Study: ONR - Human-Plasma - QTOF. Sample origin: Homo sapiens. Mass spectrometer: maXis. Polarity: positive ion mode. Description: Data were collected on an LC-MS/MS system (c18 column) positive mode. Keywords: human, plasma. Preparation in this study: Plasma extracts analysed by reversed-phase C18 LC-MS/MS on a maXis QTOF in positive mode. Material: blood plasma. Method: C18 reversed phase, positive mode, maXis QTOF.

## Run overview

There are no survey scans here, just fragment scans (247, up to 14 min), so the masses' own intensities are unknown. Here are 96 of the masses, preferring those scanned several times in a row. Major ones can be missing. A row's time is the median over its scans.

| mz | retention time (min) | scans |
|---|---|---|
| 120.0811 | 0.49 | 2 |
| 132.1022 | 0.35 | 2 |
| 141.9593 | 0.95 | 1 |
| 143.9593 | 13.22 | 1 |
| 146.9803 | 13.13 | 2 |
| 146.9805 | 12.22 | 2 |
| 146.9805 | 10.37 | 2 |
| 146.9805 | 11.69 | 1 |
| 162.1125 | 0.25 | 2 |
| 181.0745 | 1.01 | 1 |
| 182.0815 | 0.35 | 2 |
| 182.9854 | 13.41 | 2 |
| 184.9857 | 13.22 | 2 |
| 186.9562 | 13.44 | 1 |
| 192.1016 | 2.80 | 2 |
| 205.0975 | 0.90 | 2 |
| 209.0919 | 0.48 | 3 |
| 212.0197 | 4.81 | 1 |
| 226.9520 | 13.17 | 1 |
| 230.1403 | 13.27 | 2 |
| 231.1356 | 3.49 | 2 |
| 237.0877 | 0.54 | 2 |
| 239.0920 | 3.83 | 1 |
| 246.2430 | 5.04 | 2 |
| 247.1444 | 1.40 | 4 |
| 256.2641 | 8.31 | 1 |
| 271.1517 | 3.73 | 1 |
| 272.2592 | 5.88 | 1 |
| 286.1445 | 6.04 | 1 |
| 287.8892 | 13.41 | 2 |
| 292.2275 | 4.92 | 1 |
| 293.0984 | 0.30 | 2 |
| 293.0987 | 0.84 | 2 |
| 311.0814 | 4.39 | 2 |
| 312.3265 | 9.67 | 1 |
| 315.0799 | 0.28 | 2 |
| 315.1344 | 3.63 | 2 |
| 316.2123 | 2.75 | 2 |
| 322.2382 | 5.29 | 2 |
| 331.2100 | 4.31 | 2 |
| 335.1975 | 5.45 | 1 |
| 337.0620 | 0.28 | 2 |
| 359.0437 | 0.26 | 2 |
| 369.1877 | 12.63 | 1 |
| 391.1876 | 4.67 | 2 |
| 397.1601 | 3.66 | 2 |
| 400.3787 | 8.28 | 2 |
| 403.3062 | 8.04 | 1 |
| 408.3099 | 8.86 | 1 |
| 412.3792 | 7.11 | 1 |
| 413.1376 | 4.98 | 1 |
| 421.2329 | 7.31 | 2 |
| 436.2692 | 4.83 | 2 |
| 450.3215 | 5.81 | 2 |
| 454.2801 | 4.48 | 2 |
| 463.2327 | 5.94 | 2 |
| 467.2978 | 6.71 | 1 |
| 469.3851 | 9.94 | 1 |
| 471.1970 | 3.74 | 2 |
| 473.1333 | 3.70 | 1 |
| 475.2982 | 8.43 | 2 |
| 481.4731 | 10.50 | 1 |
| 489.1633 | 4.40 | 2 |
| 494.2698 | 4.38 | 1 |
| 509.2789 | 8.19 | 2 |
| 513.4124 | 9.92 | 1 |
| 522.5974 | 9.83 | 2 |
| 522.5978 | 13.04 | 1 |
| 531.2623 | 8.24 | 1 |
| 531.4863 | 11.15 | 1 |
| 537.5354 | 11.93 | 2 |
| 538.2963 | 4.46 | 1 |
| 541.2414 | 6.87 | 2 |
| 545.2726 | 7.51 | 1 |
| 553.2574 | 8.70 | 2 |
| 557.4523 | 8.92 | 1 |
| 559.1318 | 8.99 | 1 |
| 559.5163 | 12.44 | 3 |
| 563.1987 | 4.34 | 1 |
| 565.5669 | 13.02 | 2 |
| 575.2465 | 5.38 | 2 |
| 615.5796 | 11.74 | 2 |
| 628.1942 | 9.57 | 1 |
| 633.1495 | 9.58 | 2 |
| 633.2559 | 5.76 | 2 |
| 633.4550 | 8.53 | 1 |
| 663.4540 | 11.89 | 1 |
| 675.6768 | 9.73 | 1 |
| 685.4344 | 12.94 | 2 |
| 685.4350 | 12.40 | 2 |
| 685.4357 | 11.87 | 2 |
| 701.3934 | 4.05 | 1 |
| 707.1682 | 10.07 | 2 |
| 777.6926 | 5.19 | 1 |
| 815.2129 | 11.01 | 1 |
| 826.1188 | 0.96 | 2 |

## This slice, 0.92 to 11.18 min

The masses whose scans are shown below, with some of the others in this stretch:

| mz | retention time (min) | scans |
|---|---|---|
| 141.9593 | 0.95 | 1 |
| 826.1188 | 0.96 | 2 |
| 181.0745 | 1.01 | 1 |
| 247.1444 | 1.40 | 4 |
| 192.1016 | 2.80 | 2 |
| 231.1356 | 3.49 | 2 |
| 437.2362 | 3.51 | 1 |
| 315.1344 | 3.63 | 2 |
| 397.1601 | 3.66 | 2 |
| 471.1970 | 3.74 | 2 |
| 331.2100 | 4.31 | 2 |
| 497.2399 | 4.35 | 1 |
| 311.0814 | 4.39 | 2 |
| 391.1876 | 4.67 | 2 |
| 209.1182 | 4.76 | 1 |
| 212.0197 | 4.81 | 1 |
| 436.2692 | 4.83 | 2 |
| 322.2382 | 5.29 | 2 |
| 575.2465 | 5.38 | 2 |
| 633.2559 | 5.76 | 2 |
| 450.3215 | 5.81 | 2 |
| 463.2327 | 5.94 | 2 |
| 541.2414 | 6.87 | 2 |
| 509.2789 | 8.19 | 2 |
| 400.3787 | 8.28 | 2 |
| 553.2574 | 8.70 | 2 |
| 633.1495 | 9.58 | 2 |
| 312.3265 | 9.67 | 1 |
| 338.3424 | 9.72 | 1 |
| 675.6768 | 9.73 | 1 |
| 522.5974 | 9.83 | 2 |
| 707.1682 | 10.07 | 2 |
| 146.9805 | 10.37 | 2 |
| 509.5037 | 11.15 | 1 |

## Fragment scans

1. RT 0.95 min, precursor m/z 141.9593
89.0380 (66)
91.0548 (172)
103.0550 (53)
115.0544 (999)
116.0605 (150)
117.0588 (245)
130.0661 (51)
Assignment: Formula: undetermined. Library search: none.

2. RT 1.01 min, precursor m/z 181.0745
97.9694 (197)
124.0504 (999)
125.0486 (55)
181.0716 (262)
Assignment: C7H9N4O2+; most likely C7H8N4O2 as [M+H]+. No structure assigned.
Candidates for C7H8N4O2 [M+H]+, with the chance of each: 27% Theophylline, Cn1c(=O)c2[nH]cnc2n(C)c1=O; 20% Paraxanthine, Cn1c(O)nc2ncn(C)c2c1=O; 53% not listed
Peak assignments: 181.0716: C7H9N4O2+ precursor; 124.0504: C5H6N3O+ (C2H3NO lost)

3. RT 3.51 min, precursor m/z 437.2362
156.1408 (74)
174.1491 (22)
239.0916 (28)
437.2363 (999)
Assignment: Best ion formula, uncertain: C18H38NaO10+. This ion alone may not settle the call.

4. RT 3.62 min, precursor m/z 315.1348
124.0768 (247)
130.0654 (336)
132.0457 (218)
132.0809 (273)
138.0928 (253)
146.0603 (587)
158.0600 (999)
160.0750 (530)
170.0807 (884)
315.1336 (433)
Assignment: C17H19N2O4+; most likely C17H18N2O4 as [M+H]+. No structure assigned.
Peak assignments: 315.1336: C17H19N2O4+ precursor; 170.0807: C8H12NO3+ (C9H7NO lost); 158.0600: C10H8NO+ (C7H11NO3 lost); 146.0603: C9H8NO+ (C8H11NO3 lost); 132.0809: C9H10N+ (C8H9NO4 lost); 132.0457: C8H6NO+ (C9H13NO3 lost); 130.0654: C9H8N+ (C8H11NO4 lost); 124.0768: C7H10NO+ (C10H9NO3 lost)

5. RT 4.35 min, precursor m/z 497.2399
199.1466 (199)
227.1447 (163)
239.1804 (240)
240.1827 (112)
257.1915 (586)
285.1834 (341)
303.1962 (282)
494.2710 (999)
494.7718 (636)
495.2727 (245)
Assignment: Formula: undetermined. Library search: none.

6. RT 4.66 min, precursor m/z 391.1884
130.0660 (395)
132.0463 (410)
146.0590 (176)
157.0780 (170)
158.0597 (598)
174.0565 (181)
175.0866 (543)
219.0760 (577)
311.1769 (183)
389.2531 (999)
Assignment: Small ions: 130.0660 C9H8N+. Possible markers: 130.0660 (indole methylene). Formula: undetermined. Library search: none.

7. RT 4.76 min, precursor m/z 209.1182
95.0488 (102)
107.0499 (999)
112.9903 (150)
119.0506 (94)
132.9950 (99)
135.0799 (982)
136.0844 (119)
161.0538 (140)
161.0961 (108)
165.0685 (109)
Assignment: Best ion formula, uncertain: C12H17O3+. This spectrum alone may not be enough to confirm it.
Peak assignments: 161.0961: C11H13O+ (CH4O2 lost); 135.0799: C9H11O+ (C3H6O2 lost); 107.0499: C7H7O+ (C5H10O2 lost); 95.0488: C6H7O+ (C6H10O2 lost)

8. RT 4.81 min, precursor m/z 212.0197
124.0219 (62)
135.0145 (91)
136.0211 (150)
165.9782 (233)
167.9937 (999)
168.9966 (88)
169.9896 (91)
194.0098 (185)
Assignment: [M+H]+ of C9H9NOS2, probably 2-(1,3-benzothiazol-2-ylsulfanyl)ethanol, OCCSc1nc2ccccc2s1.
Candidates for C9H9NOS2 [M+H]+, with the chance of each: 73% 2-(1,3-benzothiazol-2-ylsulfanyl)ethanol, OCCSc1nc2ccccc2s1; 3% 1-(1,3-benzothiazol-2-ylsulfanyl)ethanol, CC(O)Sc1nc2ccccc2s1; 3% 2-(2,1-benzothiazol-3-ylsulfanyl)ethanol, OCCSc1snc2ccccc12; 21% not listed
Peak assignments: 194.0098: C9H8NS2+ (H2O lost); 167.9937: C7H6NS2+ (C2H4O lost); 165.9782: C7H4NS2+ (C2H6O lost); 136.0211: C7H6NS+ (piece *c1nc2ccccc2s1); 124.0219: C6H6NS+ (C3H4OS lost)

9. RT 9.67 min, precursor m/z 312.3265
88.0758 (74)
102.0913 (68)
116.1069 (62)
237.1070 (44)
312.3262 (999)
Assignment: C20H42NO+; most likely C20H41NO as [M+H]+. No structure assigned. Class: Fatty Acyls.
Peak assignments: 312.3262: C20H42NO+ precursor; 116.1069: C6H14NO+ (C14H28 lost); 102.0913: C5H12NO+; 88.0758: C4H10NO+

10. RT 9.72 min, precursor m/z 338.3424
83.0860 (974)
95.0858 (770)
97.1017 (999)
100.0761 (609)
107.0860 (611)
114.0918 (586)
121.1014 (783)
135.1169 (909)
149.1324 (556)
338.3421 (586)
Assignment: The ion is C22H44NO+.
Peak assignments: 338.3421: C22H44NO+ precursor; 149.1324: C11H17+; 135.1169: C10H15+; 121.1014: C9H13+; 114.0918: C6H12NO+; 107.0860: C8H11+; 100.0761: C5H10NO+; 97.1017: C7H13+; 95.0858: C7H11+; 83.0860: C6H11+

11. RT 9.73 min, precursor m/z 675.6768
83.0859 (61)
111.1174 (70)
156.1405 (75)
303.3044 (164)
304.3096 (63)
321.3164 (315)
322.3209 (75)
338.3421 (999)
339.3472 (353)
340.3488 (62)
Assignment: The ion is C44H87N2O2+.
Peak assignments: 338.3421: C22H44NO+; 321.3164: C22H41O+; 303.3044: C22H39+; 111.1174: C8H15+; 83.0859: C6H11+

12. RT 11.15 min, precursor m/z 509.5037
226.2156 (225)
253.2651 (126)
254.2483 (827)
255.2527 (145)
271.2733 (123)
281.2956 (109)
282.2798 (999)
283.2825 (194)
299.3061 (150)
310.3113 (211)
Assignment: C32H65N2O2+; most likely C32H64N2O2 as [M+H]+. No structure assigned.
Candidates for C32H64N2O2 [M+H]+, with the chance of each: 50% N-[2-(tetradecanoylamino)ethyl]hexadecanamide, CCCCCCCCCCCCCCCC(=O)NCCNC(=O)CCCCCCCCCCCCC; 50% not listed
Peak assignments: 310.3113: C20H40NO+ (C12H25NO lost); 299.3061: C18H39N2O+; 282.2798: C18H36NO+; 281.2956: C18H37N2+; 254.2483: C16H32NO+; 253.2651: C16H33N2+

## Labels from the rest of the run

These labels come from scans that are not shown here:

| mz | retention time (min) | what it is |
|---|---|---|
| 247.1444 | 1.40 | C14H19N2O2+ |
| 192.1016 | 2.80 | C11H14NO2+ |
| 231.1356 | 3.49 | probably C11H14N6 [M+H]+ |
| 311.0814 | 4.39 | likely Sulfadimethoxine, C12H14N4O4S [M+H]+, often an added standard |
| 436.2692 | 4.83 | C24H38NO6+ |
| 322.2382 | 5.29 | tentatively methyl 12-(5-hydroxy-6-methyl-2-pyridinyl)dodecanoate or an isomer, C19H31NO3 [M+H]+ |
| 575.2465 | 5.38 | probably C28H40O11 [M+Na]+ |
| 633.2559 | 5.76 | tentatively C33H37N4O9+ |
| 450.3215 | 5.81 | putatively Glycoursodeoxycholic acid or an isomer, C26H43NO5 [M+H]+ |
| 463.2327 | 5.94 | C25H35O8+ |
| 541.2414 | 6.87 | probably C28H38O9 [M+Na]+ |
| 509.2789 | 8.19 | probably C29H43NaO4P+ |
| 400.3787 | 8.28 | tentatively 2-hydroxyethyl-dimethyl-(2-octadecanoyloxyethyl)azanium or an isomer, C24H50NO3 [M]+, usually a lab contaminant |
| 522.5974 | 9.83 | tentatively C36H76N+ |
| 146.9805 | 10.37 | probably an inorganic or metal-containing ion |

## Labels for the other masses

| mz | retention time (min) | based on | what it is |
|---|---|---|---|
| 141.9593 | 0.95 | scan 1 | unknown |
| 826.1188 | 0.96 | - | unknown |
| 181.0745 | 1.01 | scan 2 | probably C7H8N4O2 [M+H]+ |
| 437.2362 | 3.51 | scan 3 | tentatively C18H38NaO10+ |
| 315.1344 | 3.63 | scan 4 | probably C17H18N2O4 [M+H]+ |
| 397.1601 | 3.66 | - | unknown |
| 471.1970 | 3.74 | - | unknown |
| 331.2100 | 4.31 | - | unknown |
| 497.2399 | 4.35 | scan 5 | unknown |
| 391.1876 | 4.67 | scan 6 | unknown |
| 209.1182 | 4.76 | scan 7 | tentatively C12H17O3+ |
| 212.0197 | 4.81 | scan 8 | likely 2-(1,3-benzothiazol-2-ylsulfanyl)ethanol, C9H9NOS2 [M+H]+, usually a lab contaminant |
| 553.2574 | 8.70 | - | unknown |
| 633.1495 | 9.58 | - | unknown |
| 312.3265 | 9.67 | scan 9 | probably C20H41NO [M+H]+ |
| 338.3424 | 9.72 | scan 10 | C22H44NO+ |
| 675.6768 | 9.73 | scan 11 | C44H87N2O2+ |
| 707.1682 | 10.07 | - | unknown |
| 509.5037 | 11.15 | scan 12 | probably C32H64N2O2 [M+H]+ |